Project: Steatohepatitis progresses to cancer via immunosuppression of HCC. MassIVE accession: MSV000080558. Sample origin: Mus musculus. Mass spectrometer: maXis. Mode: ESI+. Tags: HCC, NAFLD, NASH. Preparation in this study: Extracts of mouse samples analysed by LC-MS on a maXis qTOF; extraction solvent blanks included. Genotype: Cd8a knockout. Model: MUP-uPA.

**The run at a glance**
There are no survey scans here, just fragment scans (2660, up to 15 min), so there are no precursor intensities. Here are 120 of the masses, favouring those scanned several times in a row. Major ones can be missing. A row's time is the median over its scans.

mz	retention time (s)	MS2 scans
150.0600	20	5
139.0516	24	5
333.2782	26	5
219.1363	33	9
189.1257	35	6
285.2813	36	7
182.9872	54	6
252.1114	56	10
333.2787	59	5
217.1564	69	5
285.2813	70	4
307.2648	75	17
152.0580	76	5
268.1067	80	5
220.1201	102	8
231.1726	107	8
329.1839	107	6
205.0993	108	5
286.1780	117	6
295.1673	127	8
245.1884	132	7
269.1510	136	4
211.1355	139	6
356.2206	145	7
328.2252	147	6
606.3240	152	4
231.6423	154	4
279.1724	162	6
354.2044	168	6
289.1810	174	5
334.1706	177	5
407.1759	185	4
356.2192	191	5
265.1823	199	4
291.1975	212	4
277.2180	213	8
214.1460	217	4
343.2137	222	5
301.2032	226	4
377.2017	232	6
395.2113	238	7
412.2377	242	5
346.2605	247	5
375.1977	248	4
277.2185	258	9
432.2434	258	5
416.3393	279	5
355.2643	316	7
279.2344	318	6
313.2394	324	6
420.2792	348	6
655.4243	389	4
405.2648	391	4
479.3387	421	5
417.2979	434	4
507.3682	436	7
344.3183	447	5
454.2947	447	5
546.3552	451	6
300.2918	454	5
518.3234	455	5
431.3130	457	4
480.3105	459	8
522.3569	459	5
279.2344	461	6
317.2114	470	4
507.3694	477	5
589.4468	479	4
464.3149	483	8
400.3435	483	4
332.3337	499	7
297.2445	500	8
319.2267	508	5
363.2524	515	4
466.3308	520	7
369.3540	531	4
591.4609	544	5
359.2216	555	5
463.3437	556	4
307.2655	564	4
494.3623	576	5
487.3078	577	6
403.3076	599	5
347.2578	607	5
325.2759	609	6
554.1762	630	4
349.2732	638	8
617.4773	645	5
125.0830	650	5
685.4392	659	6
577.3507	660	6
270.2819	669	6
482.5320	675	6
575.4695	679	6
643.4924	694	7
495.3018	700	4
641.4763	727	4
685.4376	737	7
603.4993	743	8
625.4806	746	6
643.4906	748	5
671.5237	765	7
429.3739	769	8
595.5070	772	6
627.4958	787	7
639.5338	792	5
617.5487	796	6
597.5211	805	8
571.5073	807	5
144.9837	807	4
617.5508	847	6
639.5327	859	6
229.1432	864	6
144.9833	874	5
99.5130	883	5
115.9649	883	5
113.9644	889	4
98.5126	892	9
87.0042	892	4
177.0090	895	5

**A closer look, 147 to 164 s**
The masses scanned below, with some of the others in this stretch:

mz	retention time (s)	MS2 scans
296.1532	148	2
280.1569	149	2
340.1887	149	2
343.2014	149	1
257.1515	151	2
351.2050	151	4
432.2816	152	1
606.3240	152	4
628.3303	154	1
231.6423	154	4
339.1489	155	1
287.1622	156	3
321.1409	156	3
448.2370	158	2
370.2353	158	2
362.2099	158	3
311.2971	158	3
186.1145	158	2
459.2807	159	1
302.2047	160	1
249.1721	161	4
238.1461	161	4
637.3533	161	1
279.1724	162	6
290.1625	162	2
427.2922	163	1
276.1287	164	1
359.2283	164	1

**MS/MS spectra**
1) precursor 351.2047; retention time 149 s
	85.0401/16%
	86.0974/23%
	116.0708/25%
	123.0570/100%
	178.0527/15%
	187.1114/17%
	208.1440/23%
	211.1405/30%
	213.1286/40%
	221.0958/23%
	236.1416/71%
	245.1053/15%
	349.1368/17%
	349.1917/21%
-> Small ions: 116.0708 C5H10NO2+, 86.0974 C5H12N+, 85.0401 C3H5N2O+.

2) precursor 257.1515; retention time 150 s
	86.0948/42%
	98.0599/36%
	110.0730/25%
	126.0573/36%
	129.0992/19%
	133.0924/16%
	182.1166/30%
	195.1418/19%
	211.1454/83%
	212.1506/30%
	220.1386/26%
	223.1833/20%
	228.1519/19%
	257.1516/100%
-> Composition C12H21N2O4+; not identified further. This scan alone may not settle the call.
Annotated peaks: 86.0948 = C5H12N+ | 98.0599 = C5H8NO+ | 182.1166 = C10H16NO2+ (loss of C2H5NO2) | 211.1454 = C11H19N2O2+ (loss of CH2O2) | 257.1516 = precursor

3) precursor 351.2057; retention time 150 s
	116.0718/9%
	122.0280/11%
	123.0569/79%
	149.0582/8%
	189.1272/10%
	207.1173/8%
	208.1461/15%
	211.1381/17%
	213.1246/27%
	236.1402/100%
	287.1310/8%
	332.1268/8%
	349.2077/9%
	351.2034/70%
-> Tentative composition C17H27N4O4+. This scan alone may not settle the call.
Annotated peaks: 116.0718 = C5H10NO2+ | 189.1272 = C13H17O+ | 211.1381 = C6H19N4O4+ | 213.1246 = C10H17N2O3+ | 236.1402 = C12H18N3O2+ | 351.2034 = precursor

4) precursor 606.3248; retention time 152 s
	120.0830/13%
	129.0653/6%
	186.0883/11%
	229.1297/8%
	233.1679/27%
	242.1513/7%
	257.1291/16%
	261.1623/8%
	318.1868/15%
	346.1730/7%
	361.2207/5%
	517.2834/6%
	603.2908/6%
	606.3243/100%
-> C28H44N7O8+; most likely C28H43N7O8 as [M+H]+. No structure assigned. Likely class: Polypeptides.
Annotated peaks: 129.0653 = C5H9N2O2+ | 186.0883 = C7H12N3O3+ | 229.1297 = C9H17N4O3+ | 257.1291 = C15H17N2O2+ | 606.3243 = precursor

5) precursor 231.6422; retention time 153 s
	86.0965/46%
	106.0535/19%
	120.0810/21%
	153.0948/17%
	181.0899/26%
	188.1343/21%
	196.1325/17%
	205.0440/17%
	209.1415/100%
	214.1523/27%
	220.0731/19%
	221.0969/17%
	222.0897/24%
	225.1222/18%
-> Unassigned.

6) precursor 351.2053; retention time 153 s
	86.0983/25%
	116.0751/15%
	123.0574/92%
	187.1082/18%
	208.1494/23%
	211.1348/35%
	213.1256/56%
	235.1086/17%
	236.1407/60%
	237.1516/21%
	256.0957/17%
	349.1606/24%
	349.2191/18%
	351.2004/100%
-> Tentative composition C17H27N4O4+. This scan alone may not settle the call.

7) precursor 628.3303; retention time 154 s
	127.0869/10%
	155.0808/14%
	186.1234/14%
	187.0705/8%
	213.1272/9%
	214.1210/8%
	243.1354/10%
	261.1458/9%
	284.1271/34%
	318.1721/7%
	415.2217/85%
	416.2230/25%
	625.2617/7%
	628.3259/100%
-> C27H46N7O10+; most likely C27H45N7O10 as [M+H]+. No structure assigned.
Chance of each structure for C27H45N7O10 [M+H]+: CCC(C)C(NC(=O)C(CCC(=O)O)NC(=O)CNC(=O)C1CCCN1C(=O)C(NC(=O)C(N)CC(N)=O)C(C)C)C(=O)O (in silico), p=0.08 | CC(C)CC(NC(=O)C(CCC(=O)O)NC(=O)CNC(=O)C1CCCN1C(=O)C(NC(=O)C(N)CC(N)=O)C(C)C)C(=O)O (in silico), p=0.03 | none of these, p=0.89
Annotated peaks: 127.0869 = C6H11N2O+ | 155.0808 = C7H11N2O2+ | 186.1234 = C8H16N3O2+ | 213.1272 = C15H17O+ | 628.3259 = precursor

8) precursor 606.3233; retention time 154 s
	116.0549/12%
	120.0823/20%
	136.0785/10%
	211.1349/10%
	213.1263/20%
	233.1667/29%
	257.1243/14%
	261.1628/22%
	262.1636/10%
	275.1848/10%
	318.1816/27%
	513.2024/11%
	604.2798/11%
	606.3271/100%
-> C28H44N7O8+; most likely C28H43N7O8 as [M+H]+. No structure assigned. Likely class: Polypeptides. This scan alone may not settle the call.
Annotated peaks: 120.0823 = C8H10N+ | 213.1263 = C15H17O+ | 233.1667 = C14H21N2O+ | 261.1628 = C20H21+ | 606.3271 = precursor

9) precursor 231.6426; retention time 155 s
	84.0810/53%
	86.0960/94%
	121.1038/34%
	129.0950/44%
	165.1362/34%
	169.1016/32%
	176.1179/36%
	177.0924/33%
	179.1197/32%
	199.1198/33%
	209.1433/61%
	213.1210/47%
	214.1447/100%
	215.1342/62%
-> Unknown.

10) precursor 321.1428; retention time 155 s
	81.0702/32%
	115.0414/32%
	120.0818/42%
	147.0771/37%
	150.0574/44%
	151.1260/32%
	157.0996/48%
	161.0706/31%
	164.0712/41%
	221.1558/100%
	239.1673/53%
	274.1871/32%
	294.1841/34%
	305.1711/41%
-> Tentative composition C16H21N2O5+. This spectrum alone may not be enough to confirm it.

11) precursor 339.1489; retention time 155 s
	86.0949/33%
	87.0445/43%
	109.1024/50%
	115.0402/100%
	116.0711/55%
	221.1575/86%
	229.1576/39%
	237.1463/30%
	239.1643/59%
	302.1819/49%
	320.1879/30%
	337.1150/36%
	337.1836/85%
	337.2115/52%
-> Small ions: 116.0711 C5H10NO2+, 109.1024 C8H13+, 87.0445 C4H7O2+, 86.0949 C5H12N+.

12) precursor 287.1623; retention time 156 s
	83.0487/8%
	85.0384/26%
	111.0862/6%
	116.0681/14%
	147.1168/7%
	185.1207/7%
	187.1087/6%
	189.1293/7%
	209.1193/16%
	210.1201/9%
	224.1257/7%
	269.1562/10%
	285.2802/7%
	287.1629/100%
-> Small ions: 85.0384 C3H5N2O+.

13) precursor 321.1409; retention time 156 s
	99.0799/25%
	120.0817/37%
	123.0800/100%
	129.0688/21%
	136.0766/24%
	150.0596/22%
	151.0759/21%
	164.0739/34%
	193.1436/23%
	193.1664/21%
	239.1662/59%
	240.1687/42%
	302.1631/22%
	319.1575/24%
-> No annotation.

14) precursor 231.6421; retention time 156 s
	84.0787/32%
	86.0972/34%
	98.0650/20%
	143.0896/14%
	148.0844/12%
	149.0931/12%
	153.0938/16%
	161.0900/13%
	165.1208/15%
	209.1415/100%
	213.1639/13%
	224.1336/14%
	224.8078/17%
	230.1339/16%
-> No annotation.

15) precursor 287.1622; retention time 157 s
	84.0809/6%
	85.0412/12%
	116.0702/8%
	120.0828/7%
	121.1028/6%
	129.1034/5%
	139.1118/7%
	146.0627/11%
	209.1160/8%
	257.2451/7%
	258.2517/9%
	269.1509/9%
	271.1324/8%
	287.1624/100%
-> Losses from the precursor: H2O to 269.1509, C6H6 to 209.1160, C8H13NO5 to 84.0809. Small ions: 129.1034 C6H13N2O+, 116.0702 C5H10NO2+, 85.0412 C3H5N2O+, 84.0809 C5H10N+.

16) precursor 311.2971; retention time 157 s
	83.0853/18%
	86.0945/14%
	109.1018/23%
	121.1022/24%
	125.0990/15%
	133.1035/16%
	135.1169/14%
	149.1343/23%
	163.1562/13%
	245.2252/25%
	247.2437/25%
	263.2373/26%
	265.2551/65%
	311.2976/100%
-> Losses from the precursor: C2H6O to 265.2551. Small ions: 109.1018 C8H13+, 83.0853 C6H11+.

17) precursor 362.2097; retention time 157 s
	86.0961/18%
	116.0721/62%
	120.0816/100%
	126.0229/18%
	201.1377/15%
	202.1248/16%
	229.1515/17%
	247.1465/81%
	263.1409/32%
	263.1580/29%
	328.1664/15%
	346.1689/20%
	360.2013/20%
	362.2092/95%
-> C19H28N3O4+; most likely C19H27N3O4 as [M+H]+. No structure assigned. This scan alone may not settle the call.
Chance of each structure for C19H27N3O4 [M+H]+: Val-Phe-Pro, CC(C)C(N)C(=O)NC(Cc1ccccc1)C(=O)N1CCCC1C(=O)O, p=0.07 | Phe-Val-Pro, CC(C)C(NC(=O)C(N)Cc1ccccc1)C(=O)N1CCCC1C(=O)O, p=0.06 | Phe-Pro-Val, CC(C)C(NC(=O)C1CCCN1C(=O)C(N)Cc1ccccc1)C(=O)O, p=0.05 | CCCC(N)C(=O)NC(Cc1ccccc1)C(=O)N1CCCC1C(=O)O (in silico), p=0.03 | none of these, p=0.79
Annotated peaks: 86.0961 = C5H12N+ | 116.0721 = C5H10NO2+ | 120.0816 = C8H10N+ | 201.1377 = C13H17N2+ | 247.1465 = C14H19N2O2+ | 328.1664 = C18H22N3O3+ | 362.2092 = precursor

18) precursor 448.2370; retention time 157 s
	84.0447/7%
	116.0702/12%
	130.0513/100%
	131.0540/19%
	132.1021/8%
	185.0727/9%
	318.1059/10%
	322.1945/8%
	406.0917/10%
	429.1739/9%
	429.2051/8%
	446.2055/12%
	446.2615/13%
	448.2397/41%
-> Small ions: 116.0702 C5H10NO2+, 84.0447 C4H6NO+.

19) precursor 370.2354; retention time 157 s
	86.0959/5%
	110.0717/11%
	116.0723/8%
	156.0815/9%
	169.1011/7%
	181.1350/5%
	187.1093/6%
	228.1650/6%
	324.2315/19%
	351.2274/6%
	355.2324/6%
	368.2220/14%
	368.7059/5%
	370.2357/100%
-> Tentative composition C18H32N3O5+. This scan alone may not settle the call.

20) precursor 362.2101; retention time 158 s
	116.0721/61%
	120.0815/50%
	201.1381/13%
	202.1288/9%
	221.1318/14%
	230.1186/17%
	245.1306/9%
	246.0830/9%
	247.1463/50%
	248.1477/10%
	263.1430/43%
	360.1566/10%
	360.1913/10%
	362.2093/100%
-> Tentatively Val-Phe-Pro, CC(C)C(N)C(=O)NC(Cc1ccccc1)C(=O)N1CCCC1C(=O)O or a related isomer (C19H27N3O4, [M+H]+). Likely class: Carboxylic acids and derivatives.
Annotated peaks: 116.0721 = C5H10NO2+ | 120.0815 = C8H10N+ | 201.1381 = C13H17N2+ | 221.1318 = C17H17+ | 230.1186 = C14H16NO2+ | 245.1306 = C14H17N2O2+ | 247.1463 = C14H19N2O2+ | 362.2093 = precursor

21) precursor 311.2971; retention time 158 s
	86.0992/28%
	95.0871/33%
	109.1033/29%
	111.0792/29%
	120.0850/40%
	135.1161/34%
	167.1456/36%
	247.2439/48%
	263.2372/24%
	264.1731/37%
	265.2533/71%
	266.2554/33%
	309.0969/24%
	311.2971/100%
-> Composition C20H39O2+; not identified further. This scan alone may not settle the call.

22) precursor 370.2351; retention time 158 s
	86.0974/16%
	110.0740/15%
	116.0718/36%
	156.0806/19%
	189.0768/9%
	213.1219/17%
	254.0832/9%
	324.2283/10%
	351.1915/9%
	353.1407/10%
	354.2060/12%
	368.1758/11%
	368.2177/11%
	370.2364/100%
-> Tentative composition C18H32N3O5+. This scan alone may not settle the call.
Annotated peaks: 86.0974 = C5H12N+ | 116.0718 = C5H10NO2+ | 156.0806 = C11H10N+ | 189.0768 = C8H13O5+ | 213.1219 = C10H17N2O3+ | 324.2283 = C17H30N3O3+ (loss of CH2O2) | 370.2364 = precursor

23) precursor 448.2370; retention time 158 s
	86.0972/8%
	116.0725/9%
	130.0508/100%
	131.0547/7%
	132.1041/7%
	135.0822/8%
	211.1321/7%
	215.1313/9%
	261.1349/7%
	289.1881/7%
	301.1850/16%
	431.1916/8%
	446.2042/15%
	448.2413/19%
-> Small ions: 86.0972 C5H12N+.

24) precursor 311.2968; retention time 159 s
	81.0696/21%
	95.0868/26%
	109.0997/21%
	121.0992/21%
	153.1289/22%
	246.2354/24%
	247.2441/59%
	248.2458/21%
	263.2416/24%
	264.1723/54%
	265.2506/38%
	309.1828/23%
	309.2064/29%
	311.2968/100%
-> A weak lead: FA 18:1 ethyl ester, C20H38O2, [M+H]+.

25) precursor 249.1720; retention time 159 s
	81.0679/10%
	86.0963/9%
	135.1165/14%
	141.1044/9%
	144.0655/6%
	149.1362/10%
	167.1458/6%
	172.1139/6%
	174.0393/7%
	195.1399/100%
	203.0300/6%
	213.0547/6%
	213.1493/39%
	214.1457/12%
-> Losses from the precursor: 2 H2O to 213.1493, 3 H2O to 195.1399. Small ions: 86.0963 C5H12N+.

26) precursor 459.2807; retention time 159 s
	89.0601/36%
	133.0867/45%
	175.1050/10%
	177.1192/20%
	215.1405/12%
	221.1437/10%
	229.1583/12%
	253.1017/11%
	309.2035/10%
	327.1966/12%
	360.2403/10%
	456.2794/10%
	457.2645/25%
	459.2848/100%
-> C21H39N4O7+; most likely C21H38N4O7 as [M+H]+. No structure assigned. This scan alone may not settle the call.
Annotated peaks: 89.0601 = C4H9O2+ | 133.0867 = C6H13O3+ | 215.1405 = C10H19N2O3+ | 229.1583 = C16H21O+ | 253.1017 = C8H17N2O7+ | 360.2403 = C18H34NO6+ (loss of C3H5N3O) | 459.2848 = precursor

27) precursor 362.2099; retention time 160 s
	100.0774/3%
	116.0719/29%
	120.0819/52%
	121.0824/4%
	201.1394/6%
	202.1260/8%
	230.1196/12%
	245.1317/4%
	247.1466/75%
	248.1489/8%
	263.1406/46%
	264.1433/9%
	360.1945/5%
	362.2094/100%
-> Composition C19H28N3O4+; not identified further. Likely class: Carboxylic acids and derivatives.
Annotated peaks: 116.0719 = C5H10NO2+ | 120.0819 = C8H10N+ | 201.1394 = C13H17N2+ | 230.1196 = C14H16NO2+ | 263.1406 = C14H19N2O3+ (loss of C5H9NO) | 362.2094 = precursor

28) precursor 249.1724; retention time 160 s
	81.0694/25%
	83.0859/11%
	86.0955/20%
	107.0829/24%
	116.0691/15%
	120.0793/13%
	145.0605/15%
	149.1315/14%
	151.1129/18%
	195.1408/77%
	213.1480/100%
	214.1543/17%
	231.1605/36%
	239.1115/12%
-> Losses from the precursor: H2O to 231.1605, 3 H2O to 195.1408. Small ions: 86.0955 C5H12N+, 83.0859 C6H11+.

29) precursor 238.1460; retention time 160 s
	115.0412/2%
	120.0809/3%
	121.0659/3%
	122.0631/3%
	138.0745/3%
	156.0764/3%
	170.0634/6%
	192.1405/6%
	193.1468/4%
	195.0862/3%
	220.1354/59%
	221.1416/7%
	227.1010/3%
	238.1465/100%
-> Losses from the precursor: H2O to 220.1354. Formula candidates: C10H24NO3S+ 0.16.

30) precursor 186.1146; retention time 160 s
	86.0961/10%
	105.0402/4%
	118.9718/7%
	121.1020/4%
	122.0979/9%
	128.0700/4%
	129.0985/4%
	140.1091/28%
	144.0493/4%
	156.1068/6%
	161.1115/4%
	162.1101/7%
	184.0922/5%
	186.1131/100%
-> Composition C9H16NO3+; not identified further. This scan alone may not settle the call.

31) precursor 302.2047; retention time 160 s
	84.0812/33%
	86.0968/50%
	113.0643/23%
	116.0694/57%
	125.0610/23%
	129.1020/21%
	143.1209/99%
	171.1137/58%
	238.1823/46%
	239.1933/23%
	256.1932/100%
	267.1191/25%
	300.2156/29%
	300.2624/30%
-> Small ions: 116.0694 C5H10NO2+, 86.0968 C5H12N+, 84.0812 C5H10N+.

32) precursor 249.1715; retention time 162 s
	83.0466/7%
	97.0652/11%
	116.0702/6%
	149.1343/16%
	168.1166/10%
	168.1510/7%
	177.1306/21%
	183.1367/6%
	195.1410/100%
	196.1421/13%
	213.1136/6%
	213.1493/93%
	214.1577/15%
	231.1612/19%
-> Losses from the precursor: H2O to 231.1612, 2 H2O to 213.1493, 3 H2O to 195.1410.

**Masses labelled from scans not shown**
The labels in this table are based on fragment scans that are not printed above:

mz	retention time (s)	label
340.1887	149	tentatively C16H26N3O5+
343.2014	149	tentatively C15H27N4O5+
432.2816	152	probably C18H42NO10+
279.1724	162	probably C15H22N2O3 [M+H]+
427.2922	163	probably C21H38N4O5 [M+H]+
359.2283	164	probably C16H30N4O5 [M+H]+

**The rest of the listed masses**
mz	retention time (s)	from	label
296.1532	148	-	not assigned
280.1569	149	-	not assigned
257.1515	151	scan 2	probably C12H21N2O4+
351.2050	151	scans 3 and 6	tentatively C17H27N4O4+
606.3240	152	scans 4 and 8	probably C28H43N7O8 [M+H]+
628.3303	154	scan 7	probably C27H45N7O10 [M+H]+
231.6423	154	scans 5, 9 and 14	not assigned
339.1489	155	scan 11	not assigned
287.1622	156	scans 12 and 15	not assigned
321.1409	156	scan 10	tentatively C16H21N2O5+
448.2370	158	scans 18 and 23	not assigned
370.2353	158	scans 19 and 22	tentatively C18H32N3O5+
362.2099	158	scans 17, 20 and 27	tentatively Val-Phe-Pro or an isomer, C19H27N3O4 [M+H]+
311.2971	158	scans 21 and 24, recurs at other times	tentatively FA 18:1 ethyl ester, C20H38O2 [M+H]+ (perhaps background, or a peak's tail)
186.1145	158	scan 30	probably C9H16NO3+
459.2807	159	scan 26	probably C21H38N4O7 [M+H]+
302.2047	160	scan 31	not assigned
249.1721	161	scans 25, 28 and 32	not assigned
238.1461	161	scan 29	not assigned
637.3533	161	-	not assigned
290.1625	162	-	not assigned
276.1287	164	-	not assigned